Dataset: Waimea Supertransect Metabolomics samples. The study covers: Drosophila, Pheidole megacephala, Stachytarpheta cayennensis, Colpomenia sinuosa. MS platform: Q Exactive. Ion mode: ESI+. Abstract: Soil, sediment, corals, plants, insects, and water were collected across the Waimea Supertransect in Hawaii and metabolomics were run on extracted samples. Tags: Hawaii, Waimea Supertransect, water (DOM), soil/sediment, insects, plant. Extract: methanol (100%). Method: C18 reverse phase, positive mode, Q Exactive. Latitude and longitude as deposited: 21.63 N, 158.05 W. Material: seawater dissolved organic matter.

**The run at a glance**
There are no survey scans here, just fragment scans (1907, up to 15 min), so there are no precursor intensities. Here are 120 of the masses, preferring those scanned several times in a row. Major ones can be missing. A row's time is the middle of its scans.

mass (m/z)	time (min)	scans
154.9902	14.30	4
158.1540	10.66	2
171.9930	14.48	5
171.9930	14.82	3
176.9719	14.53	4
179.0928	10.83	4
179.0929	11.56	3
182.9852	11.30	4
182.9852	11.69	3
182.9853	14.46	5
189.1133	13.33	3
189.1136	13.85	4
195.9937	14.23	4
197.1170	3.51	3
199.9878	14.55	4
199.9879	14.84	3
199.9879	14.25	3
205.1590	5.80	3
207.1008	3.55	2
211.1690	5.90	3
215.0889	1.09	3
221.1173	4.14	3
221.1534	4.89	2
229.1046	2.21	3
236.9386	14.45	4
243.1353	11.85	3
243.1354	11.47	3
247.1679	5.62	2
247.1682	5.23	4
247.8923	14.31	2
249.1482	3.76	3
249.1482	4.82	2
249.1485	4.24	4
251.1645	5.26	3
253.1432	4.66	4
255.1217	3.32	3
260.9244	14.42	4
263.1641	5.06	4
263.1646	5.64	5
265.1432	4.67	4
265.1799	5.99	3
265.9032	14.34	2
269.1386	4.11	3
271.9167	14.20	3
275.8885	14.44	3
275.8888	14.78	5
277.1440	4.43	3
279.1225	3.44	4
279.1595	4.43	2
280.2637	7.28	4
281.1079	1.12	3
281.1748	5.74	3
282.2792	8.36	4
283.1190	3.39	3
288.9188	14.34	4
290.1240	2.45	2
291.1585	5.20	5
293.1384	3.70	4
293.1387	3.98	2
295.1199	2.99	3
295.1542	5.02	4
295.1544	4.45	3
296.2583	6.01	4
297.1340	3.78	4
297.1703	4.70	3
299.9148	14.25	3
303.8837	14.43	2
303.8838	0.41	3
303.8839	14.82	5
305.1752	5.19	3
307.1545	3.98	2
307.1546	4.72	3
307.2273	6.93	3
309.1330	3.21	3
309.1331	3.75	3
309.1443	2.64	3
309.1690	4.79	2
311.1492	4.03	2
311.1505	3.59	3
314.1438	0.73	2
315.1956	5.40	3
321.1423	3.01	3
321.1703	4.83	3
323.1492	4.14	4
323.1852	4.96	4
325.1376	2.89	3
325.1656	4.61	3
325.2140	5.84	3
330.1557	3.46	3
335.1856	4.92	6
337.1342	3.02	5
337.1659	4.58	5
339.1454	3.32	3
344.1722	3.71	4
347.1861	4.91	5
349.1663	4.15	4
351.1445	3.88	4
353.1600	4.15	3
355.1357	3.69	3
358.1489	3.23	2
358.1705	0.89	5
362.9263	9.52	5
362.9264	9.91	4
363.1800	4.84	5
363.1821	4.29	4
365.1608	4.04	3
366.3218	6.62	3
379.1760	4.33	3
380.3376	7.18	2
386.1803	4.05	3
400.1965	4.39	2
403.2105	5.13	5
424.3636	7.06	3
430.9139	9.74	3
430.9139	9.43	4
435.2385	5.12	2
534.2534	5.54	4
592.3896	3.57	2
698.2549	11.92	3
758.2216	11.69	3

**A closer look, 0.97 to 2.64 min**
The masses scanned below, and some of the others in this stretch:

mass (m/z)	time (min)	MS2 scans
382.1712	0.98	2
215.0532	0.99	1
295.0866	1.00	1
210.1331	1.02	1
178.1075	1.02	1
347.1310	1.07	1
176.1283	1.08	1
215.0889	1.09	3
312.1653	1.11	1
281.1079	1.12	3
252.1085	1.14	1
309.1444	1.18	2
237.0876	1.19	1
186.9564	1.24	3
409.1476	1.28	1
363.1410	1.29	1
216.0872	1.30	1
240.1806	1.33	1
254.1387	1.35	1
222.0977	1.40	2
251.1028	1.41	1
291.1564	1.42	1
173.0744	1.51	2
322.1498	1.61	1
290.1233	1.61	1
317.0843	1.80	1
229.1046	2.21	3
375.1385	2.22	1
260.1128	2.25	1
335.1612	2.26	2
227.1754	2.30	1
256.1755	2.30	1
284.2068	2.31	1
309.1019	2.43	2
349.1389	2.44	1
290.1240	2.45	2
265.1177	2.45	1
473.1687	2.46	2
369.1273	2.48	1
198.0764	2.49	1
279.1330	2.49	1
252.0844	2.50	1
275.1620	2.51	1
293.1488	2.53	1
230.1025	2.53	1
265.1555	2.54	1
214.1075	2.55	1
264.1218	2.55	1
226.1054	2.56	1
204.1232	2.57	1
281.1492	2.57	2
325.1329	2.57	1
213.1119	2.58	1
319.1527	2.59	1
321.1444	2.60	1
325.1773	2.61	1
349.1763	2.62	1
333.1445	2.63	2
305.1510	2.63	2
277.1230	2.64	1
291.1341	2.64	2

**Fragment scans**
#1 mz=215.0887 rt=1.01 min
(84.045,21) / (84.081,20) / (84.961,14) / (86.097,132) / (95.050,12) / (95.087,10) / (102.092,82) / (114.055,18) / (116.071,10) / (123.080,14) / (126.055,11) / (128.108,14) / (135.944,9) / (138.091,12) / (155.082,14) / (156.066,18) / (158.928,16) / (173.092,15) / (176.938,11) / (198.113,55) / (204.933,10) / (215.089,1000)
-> Fragments with one fitting formula: 173.092 C7H13N2O3+.

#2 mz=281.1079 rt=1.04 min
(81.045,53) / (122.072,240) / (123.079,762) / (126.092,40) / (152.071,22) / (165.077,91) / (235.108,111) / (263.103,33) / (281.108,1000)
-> Fragments with one fitting formula: 126.092 C7H12NO+, 122.072 C6H8N3+, 81.045 C4H5N2+.

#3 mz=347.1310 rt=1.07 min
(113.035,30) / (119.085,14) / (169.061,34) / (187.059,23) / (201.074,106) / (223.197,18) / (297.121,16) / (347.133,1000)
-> Ion formula probably C13H24NaO9+.
Structure candidates for C13H24O9 [M+Na]+, most likely first: CC1OC(OC2C(C)OC(CO)C(O)C2O)C(O)C(O)C1O 0.20; COC1OC(C)C(O)C(O)C1OC1OC(C)C(O)C(O)C1O 0.06; COC1OC(C)C(O)C(OC2OC(C)C(O)C(O)C2O)C1O 0.04; not listed 0.70
Peak assignments: m/z 347.133 C13H24NaO9+ (precursor); m/z 201.074 C7H14NaO5+ (loss of C6H10O4); m/z 187.059 C6H12NaO5+ (loss of C7H12O4)

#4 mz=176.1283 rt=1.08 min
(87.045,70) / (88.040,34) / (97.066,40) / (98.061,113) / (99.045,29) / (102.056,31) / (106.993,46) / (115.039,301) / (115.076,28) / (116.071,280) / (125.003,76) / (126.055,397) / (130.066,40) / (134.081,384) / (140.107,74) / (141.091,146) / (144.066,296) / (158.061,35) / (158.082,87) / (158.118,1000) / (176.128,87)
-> Ion C8H18NO3+, likely [M+H]+ of C8H17NO3; structure open. This scan alone may not settle the call.
Peak assignments: m/z 176.128 C8H18NO3+ (precursor); m/z 158.118 C8H16NO2+ (loss of H2O); m/z 141.091 C8H13O2+ (loss of H2O + NH3); m/z 140.107 C8H14NO+ (loss of 2 H2O); m/z 134.081 C5H12NO3+ (loss of C3H6); m/z 116.071 C5H10NO2+ (loss of C3H8O); m/z 98.061 C5H8NO+; m/z 87.045 C4H7O2+ (loss of C4H11NO)

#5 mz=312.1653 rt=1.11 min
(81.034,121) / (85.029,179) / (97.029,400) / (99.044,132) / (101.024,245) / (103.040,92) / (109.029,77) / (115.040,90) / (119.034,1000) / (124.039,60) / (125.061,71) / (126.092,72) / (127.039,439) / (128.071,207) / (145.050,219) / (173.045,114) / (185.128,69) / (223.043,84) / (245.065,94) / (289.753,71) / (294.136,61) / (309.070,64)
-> Ion formula probably C12H26NO8+.
Peak assignments: m/z 145.050 C6H9O4+; m/z 128.071 C6H10NO2+; m/z 127.039 C6H7O3+; m/z 126.092 C7H12NO+; m/z 125.061 C7H9O2+; m/z 124.039 C6H6NO2+; m/z 119.034 C4H7O4+ (loss of C8H19NO4); m/z 115.040 C5H7O3+; m/z 109.029 C6H5O2+; m/z 103.040 C4H7O3+; m/z 101.024 C4H5O3+; m/z 99.044 C5H7O2+; m/z 97.029 C5H5O2+; m/z 85.029 C4H5O2+; m/z 81.034 C5H5O+

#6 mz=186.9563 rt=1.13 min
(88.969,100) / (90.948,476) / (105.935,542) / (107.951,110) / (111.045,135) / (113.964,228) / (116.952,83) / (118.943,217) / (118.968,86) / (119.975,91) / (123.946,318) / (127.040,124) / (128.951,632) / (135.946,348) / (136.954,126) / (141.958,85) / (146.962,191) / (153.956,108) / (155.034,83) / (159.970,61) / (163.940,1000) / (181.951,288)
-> Reads as inorganic or metal-containing ion.

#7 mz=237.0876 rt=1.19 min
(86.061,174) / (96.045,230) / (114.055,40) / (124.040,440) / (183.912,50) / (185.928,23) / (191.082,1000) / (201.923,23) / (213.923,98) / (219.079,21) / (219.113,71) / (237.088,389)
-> Ion C11H13N2O4+, likely [M+H]+ of C11H12N2O4; structure open. Likely class: Carboxylic acids and derivatives.
Structure candidates for C11H12N2O4 [M+H]+, most likely first: O=C(O)C1CC(O)CN1C(=O)c1ccccn1 0.11; not listed 0.89
Peak assignments: m/z 237.088 C11H13N2O4+ (precursor); m/z 191.082 C10H11N2O2+ (loss of CH2O2); m/z 124.040 C6H6NO2+ (loss of C5H7NO2); m/z 114.055 C5H8NO2+ (loss of C6H5NO2); m/z 96.045 C5H6NO+ (loss of C6H7NO3); m/z 86.061 C4H8NO+ (loss of C7H5NO3)

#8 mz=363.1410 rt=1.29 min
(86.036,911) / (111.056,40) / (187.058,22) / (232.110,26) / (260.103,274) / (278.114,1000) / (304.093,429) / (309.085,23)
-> Unassigned.

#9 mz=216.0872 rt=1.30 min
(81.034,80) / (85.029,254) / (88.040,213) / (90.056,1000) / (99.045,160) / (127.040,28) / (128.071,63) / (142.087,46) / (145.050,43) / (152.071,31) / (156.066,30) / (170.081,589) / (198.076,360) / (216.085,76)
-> Ion C9H14NO5+, likely [M+H]+ of C9H13NO5; structure open. Likely class: Carboxylic acids and derivatives.
Structure candidates for C9H13NO5 [M+H]+, most likely first: CC(NC(=O)CC=CCC(=O)O)C(=O)O (in silico) 0.21; not listed 0.79
Peak assignments: m/z 198.076 C9H12NO4+ (loss of H2O); m/z 170.081 C8H12NO3+ (loss of CH2O2); m/z 145.050 C6H9O4+ (loss of C3H5NO); m/z 142.087 C7H12NO2+ (loss of C2H2O3); m/z 128.071 C6H10NO2+ (loss of C3H4O3); m/z 99.045 C5H7O2+ (loss of C4H7NO3); m/z 90.056 C3H8NO2+ (loss of C6H6O3); m/z 88.040 C3H6NO2+ (loss of C6H8O3); m/z 85.029 C4H5O2+ (loss of C5H9NO3); m/z 81.034 C5H5O+ (loss of C4H9NO4)

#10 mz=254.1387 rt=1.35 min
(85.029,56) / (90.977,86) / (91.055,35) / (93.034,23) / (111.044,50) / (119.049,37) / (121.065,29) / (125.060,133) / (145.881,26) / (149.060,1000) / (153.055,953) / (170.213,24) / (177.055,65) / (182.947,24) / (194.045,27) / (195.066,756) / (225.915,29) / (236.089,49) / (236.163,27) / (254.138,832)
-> Losses from the precursor: C3H9N to 195.066. Candidate ion formulas, none certain: C13H20NO4+, score 0.86. If C13H20NO4+: fragments: 195.066 C10H11O4+, 177.055 C10H9O3+, 153.055 C8H9O3+, 149.060 C9H9O2+, 125.060 C7H9O2+, 111.044 C6H7O2+, 85.029 C4H5O2+.

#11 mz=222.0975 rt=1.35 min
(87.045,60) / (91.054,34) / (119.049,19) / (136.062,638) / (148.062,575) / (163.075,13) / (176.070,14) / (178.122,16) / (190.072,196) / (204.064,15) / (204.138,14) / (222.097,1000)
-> Losses from the precursor: CH4O to 190.072. Fragments with one fitting formula: 87.045 C4H7O2+.

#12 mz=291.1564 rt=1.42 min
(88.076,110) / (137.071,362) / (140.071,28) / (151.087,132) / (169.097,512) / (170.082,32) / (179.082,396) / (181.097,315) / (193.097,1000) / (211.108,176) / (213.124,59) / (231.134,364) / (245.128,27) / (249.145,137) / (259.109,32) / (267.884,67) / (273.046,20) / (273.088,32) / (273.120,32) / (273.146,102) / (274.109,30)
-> Ion C12H23N2O6+, likely [M+H]+ of C12H22N2O6; structure open.
Peak assignments: m/z 273.146 C12H21N2O5+ (loss of H2O); m/z 249.145 C10H21N2O5+ (loss of C2H2O); m/z 213.124 C10H17N2O3+ (loss of C2H6O3); m/z 211.108 C10H15N2O3+; m/z 193.097 C10H13N2O2+; m/z 181.097 C9H13N2O2+; m/z 179.082 C9H11N2O2+; m/z 169.097 C8H13N2O2+ (loss of C4H10O4); m/z 151.087 C8H11N2O+; m/z 137.071 C7H9N2O+; m/z 88.076 C4H10NO+

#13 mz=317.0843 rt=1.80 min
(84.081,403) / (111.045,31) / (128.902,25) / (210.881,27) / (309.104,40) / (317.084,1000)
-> Fragments with one fitting formula: 111.045 C6H7O2+, 84.081 C5H10N+. Often a marker: 84.081 (lysine or pipecolate immonium); isomers are possible.

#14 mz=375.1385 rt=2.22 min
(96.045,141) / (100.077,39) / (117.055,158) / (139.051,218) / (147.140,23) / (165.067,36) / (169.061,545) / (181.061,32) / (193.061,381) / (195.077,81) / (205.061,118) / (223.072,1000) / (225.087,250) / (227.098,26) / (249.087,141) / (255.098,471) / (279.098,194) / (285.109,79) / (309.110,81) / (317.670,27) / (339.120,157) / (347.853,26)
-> Losses from the precursor: 2 H2O to 339.120. Fragments with one fitting formula: 169.061 C7H9N2O3+, 139.051 C6H7N2O2+, 117.055 C5H9O3+, 96.045 C5H6NO+. Candidate ion formulas, none certain: C15H23N2O9+, score 0.16.

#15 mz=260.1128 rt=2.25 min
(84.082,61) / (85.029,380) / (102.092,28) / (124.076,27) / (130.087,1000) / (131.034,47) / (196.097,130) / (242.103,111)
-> Composition C11H18NO6+; not identified further. Likely class: Carboxylic acids and derivatives.
Peak assignments: m/z 242.103 C11H16NO5+ (loss of H2O); m/z 196.097 C10H14NO3+ (loss of CH2O2 + H2O); m/z 131.034 C5H7O4+ (loss of C6H11NO2); m/z 130.087 C6H12NO2+ (loss of C5H6O4); m/z 85.029 C4H5O2+ (loss of C7H13NO4); m/z 84.082 C5H10N+ (loss of C6H8O6)

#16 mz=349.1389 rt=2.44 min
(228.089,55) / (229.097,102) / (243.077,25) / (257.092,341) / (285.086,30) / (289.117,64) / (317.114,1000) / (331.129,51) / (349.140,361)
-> Ion C17H21N2O6+, likely [M+H]+ of C17H20N2O6; structure open.
Peak assignments: m/z 349.140 C17H21N2O6+ (precursor); m/z 317.114 C16H17N2O5+ (loss of CH4O); m/z 257.092 C14H13N2O3+ (loss of C3H8O3); m/z 229.097 C13H13N2O2+ (loss of C4H8O4)

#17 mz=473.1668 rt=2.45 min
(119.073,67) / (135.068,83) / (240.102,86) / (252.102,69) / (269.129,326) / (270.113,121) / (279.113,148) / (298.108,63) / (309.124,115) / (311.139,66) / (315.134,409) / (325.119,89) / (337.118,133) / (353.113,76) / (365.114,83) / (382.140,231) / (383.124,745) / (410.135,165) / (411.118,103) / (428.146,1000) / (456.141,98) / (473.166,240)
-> Ion C22H25N4O8+, likely [M+H]+ of C22H24N4O8; structure open. Likely class: Carboxylic acids and derivatives.
Structure candidates for C22H24N4O8 [M+H]+, most likely first: NC(=O)C(O)C1NC(=O)C(N)Cc2ccc(O)c(c2)Oc2cccc(c2)CC(C(=O)O)NC1=O 0.30; NC(=O)C(O)C1N=C(O)C(N)Cc2ccc(O)c(c2)Oc2ccc(cc2)CC(C(=O)O)N=C1O 0.12; not listed 0.58
Peak assignments: m/z 473.166 C22H25N4O8+ (precursor); m/z 456.141 C22H22N3O8+ (loss of NH3); m/z 428.146 C21H22N3O7+ (loss of CH3NO); m/z 383.124 C20H19N2O6+ (loss of C2H6N2O2); m/z 382.140 C20H20N3O5+ (loss of C2H5NO3); m/z 365.114 C20H17N2O5+ (loss of C2H8N2O3); m/z 337.118 C16H19NO7+•; m/z 325.119 C18H17N2O4+ (loss of C4H8N2O4); m/z 315.134 C17H19N2O4+ (loss of C5H6N2O4); m/z 309.124 C18H17N2O3+ (loss of C4H8N2O5); m/z 298.108 C17H16NO4+ (loss of C5H9N3O4); m/z 270.113 C16H16NO3+; m/z 252.102 C16H14NO2+; m/z 240.102 C15H14NO2+

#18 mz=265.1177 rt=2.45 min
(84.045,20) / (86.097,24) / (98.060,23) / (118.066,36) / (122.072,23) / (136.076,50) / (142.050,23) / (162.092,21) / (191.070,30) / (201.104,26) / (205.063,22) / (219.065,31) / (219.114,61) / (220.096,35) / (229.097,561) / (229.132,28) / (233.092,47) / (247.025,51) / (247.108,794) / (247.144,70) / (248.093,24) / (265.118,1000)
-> Composition C13H17N2O4+; not identified further.
Peak assignments: m/z 265.118 C13H17N2O4+ (precursor); m/z 247.108 C13H15N2O3+ (loss of H2O); m/z 233.092 C12H13N2O3+ (loss of CH4O); m/z 229.097 C13H13N2O2+ (loss of 2 H2O); m/z 219.114 C12H15N2O2+ (loss of CH2O2); m/z 136.076 C8H10NO+ (loss of C5H7NO3); m/z 118.066 C8H8N+ (loss of C5H9NO4)

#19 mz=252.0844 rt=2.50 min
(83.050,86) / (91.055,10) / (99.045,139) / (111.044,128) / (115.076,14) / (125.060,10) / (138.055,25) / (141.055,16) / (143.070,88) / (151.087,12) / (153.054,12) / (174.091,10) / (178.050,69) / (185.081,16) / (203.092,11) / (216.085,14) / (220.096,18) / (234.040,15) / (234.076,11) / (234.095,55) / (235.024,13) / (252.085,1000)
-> Ion C10H15NNaO5+, likely [M+Na]+ of C10H15NO5; structure open. Likely class: Carboxylic acids and derivatives. Another ion of the same compound would help confirm this.
Peak assignments: m/z 252.085 C10H15NNaO5+ (precursor); m/z 203.092 C9H15O5+ (loss of CNNa); m/z 185.081 C9H13O4+ (loss of CH2NNaO); m/z 178.050 C9H8NO3+; m/z 153.054 C8H9O3+ (loss of C2H6NNaO2); m/z 143.070 C7H11O3+ (loss of C3H4NNaO2); m/z 141.055 C7H9O3+ (loss of C3H6NNaO2); m/z 138.055 C7H8NO2+ (loss of C3H7NaO3); m/z 125.060 C7H9O2+ (loss of C3H6NNaO3); m/z 115.076 C6H11O2+ (loss of C4H4NNaO3); m/z 111.044 C6H7O2+ (loss of C4H8NNaO3); m/z 99.045 C5H7O2+ (loss of C5H8NNaO3); m/z 91.055 C7H7+ (loss of C3H8NNaO5); m/z 83.050 C5H7O+ (loss of C5H8NNaO4)

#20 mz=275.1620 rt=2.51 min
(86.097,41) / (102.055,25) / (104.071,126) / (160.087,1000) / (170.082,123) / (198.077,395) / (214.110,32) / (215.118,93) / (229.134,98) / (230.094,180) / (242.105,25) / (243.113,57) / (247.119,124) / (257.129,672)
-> Fragments with one fitting formula: 160.087 C9H10N3+, 104.071 C4H10NO2+.

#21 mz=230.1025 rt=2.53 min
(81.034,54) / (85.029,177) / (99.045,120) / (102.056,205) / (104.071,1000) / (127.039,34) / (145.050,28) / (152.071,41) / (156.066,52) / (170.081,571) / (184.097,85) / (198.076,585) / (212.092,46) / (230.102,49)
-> Elutes with scan 19, and the two masses fit one molecule, C10H15NO5, as [M+Na]+ there and [M+H]+ here. That would make the ion C10H16NO5+.
Peak assignments: m/z 230.102 C10H16NO5+ (precursor); m/z 212.092 C10H14NO4+ (loss of H2O); m/z 198.076 C9H12NO4+ (loss of CH4O); m/z 184.097 C9H14NO3+ (loss of CH2O2); m/z 170.081 C8H12NO3+ (loss of C2H4O2); m/z 156.066 C7H10NO3+ (loss of C3H6O2); m/z 152.071 C8H10NO2+ (loss of C2H6O3); m/z 104.071 C4H10NO2+ (loss of C6H6O3); m/z 102.056 C4H8NO2+ (loss of C6H8O3); m/z 99.045 C5H7O2+ (loss of C5H9NO3); m/z 85.029 C4H5O2+ (loss of C6H11NO3); m/z 81.034 C5H5O+ (loss of C5H11NO4)

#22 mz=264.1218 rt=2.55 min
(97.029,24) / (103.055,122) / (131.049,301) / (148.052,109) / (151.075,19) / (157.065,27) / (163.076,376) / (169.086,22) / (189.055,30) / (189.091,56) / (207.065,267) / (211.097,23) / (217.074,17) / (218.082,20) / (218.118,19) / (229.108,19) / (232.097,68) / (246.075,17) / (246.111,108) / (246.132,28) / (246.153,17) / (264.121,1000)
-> Losses from the precursor: CH4O to 232.097, C2H5NO2 to 189.091. Fragments with one fitting formula: 103.055 C8H7+, 97.029 C5H5O2+.

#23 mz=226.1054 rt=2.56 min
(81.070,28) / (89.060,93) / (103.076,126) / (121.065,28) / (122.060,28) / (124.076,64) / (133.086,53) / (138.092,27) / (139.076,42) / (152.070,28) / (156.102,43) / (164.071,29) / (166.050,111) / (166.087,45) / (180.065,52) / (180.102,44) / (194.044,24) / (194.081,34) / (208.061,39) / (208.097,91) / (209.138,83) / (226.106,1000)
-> Ion C9H17NNaO4+, likely [M+Na]+ of C9H17NO4; structure open. Another ion of the same compound would help confirm this.
Peak assignments: m/z 226.106 C9H17NNaO4+ (precursor); m/z 166.087 C9H12NO2+; m/z 156.102 C8H14NO2+ (loss of CH3NaO2); m/z 139.076 C8H11O2+; m/z 138.092 C8H12NO+; m/z 133.086 C6H13O3+ (loss of C3H4NNaO); m/z 124.076 C7H10NO+; m/z 122.060 C7H8NO+; m/z 121.065 C8H9O+; m/z 103.076 C5H11O2+ (loss of C4H6NNaO2); m/z 89.060 C4H9O2+ (loss of C5H8NNaO2); m/z 81.070 C6H9+ (loss of C3H8NNaO4)

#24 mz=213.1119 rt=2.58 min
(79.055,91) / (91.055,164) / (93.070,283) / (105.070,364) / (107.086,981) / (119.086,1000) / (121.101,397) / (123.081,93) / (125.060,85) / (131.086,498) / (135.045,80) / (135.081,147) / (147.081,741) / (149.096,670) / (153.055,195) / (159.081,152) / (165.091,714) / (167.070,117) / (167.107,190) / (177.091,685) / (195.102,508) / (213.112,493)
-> Ion C11H17O4+, likely [M+H]+ of C11H16O4; structure open.
Peak assignments: m/z 213.112 C11H17O4+ (precursor); m/z 195.102 C11H15O3+ (loss of H2O); m/z 177.091 C11H13O2+ (loss of 2 H2O); m/z 167.107 C10H15O2+ (loss of CH2O2); m/z 167.070 C9H11O3+ (loss of C2H6O); m/z 165.091 C10H13O2+ (loss of CH4O2); m/z 159.081 C11H11O+ (loss of 3 H2O); m/z 153.055 C8H9O3+ (loss of C3H8O); m/z 149.096 C10H13O+ (loss of CH2O2 + H2O); m/z 147.081 C10H11O+; m/z 135.081 C9H11O+ (loss of C2H6O3); m/z 135.045 C8H7O2+; m/z 131.086 C10H11+; m/z 125.060 C7H9O2+ (loss of C4H8O2); m/z 123.081 C8H11O+ (loss of C3H6O3); m/z 121.101 C9H13+ (loss of C2H4O4); m/z 119.086 C9H11+ (loss of C2H6O4); m/z 107.086 C8H11+ (loss of C3H6O4); m/z 105.070 C8H9+ (loss of C3H8O4); m/z 93.070 C7H9+ (loss of C4H8O4); m/z 91.055 C7H7+ (loss of C4H10O4); m/z 79.055 C6H7+ (loss of C5H10O4)

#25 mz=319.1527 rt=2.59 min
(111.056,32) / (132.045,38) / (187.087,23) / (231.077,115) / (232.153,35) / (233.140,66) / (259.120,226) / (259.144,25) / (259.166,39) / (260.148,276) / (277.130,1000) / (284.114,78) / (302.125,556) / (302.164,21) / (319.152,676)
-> Ion formula probably C14H19N6O3+.
Peak assignments: m/z 319.152 C14H19N6O3+ (precursor); m/z 302.125 C14H16N5O3+ (loss of NH3); m/z 277.130 C13H17N4O3+ (loss of CH2N2); m/z 259.120 C13H15N4O2+ (loss of CH4N2O); m/z 233.140 C12H17N4O+ (loss of C2H2N2O2); m/z 231.077 C12H11N2O3+ (loss of C2H8N4)

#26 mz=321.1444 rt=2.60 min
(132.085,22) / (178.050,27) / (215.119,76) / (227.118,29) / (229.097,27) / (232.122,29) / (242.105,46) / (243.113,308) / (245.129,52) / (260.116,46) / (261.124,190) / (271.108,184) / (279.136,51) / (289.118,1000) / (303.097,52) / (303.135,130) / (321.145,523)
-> Ion C16H21N2O5+, likely [M+H]+ of C16H20N2O5; structure open.
Peak assignments: m/z 321.145 C16H21N2O5+ (precursor); m/z 303.135 C16H19N2O4+ (loss of H2O); m/z 289.118 C15H17N2O4+ (loss of CH4O); m/z 279.136 C14H19N2O4+ (loss of C2H2O); m/z 271.108 C15H15N2O3+; m/z 261.124 C14H17N2O3+ (loss of C2H4O2); m/z 245.129 C14H17N2O2+ (loss of C2H4O3); m/z 243.113 C14H15N2O2+ (loss of C2H6O3); m/z 215.119 C13H15N2O+ (loss of C3H6O4)

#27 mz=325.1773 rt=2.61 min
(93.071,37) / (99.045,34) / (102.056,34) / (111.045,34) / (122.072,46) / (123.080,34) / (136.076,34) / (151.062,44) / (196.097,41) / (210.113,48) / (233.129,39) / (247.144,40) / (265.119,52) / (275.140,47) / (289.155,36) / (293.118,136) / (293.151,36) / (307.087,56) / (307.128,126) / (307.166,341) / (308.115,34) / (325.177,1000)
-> Losses from the precursor: CH4O to 293.151. Fragments with one fitting formula: 136.076 C8H10NO+, 122.072 C6H8N3+, 111.045 C6H7O2+, 102.056 C4H8NO2+, 99.045 C5H7O2+, 93.071 C7H9+.

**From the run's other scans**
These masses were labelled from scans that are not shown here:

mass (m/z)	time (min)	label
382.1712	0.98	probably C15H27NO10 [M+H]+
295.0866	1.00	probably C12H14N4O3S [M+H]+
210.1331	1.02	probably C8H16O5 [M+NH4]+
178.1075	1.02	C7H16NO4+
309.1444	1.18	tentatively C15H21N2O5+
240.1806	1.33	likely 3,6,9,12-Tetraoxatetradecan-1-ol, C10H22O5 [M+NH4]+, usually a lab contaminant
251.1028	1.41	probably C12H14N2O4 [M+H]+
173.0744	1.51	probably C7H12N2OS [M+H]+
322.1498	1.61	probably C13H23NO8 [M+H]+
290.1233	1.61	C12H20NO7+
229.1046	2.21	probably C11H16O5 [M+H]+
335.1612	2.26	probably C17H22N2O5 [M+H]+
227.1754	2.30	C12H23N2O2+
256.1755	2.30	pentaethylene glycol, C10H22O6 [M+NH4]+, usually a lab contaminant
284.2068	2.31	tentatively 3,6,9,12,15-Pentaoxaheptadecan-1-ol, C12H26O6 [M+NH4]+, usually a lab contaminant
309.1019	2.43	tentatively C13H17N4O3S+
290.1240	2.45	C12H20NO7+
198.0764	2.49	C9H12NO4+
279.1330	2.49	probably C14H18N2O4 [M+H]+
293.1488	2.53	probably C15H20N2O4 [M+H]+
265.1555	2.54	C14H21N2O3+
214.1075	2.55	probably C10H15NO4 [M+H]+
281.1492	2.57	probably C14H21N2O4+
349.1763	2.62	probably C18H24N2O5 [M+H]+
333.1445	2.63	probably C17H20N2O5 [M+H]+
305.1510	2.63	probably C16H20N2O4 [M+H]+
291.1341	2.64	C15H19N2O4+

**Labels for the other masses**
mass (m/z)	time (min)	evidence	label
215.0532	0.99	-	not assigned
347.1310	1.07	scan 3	tentatively C13H24NaO9+
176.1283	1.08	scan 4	probably C8H17NO3 [M+H]+
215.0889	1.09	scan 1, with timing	probably [M+Na]+ of the molecule that gives 210.1331 (C8H16O5)
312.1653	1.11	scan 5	tentatively C12H26NO8+
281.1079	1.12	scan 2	not assigned
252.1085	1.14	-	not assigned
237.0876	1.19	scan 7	probably C11H12N2O4 [M+H]+
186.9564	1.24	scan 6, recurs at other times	probably an inorganic or metal-containing ion (perhaps background, or a peak's tail)
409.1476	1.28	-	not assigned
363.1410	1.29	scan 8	not assigned
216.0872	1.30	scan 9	probably C9H13NO5 [M+H]+
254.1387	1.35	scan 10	not assigned
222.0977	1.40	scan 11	not assigned
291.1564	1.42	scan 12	probably C12H22N2O6 [M+H]+
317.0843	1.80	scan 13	not assigned
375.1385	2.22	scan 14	not assigned
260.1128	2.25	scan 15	C11H18NO6+
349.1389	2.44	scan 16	probably C17H20N2O6 [M+H]+
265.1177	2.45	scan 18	C13H17N2O4+
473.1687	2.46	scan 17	probably C22H24N4O8 [M+H]+
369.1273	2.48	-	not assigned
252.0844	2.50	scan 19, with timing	probably [M+Na]+ of the molecule that gives 230.1025 (C10H15NO5)
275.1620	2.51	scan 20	not assigned
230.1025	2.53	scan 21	probably C10H15NO5 [M+H]+
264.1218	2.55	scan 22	not assigned
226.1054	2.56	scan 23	probably C9H17NO4 [M+Na]+
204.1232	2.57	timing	probably [M+H]+ of the molecule that gives 226.1054 (C9H17NO4)
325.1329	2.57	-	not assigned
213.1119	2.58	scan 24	probably C11H16O4 [M+H]+
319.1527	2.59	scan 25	tentatively C14H19N6O3+
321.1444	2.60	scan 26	probably C16H20N2O5 [M+H]+
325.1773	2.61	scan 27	not assigned
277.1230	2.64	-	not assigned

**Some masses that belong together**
- At 1.02 min, 2 masses probably come from one molecule, C8H16O5: 210.1331 [M+NH4]+ and 215.0889 [M+Na]+.
- At 2.53 min, 2 masses probably come from one molecule, C10H15NO5: 230.1025 [M+H]+ and 252.0844 [M+Na]+.
- At 2.56 min, 2 masses probably come from one molecule, C9H17NO4: 226.1054 [M+Na]+ and 204.1232 [M+H]+.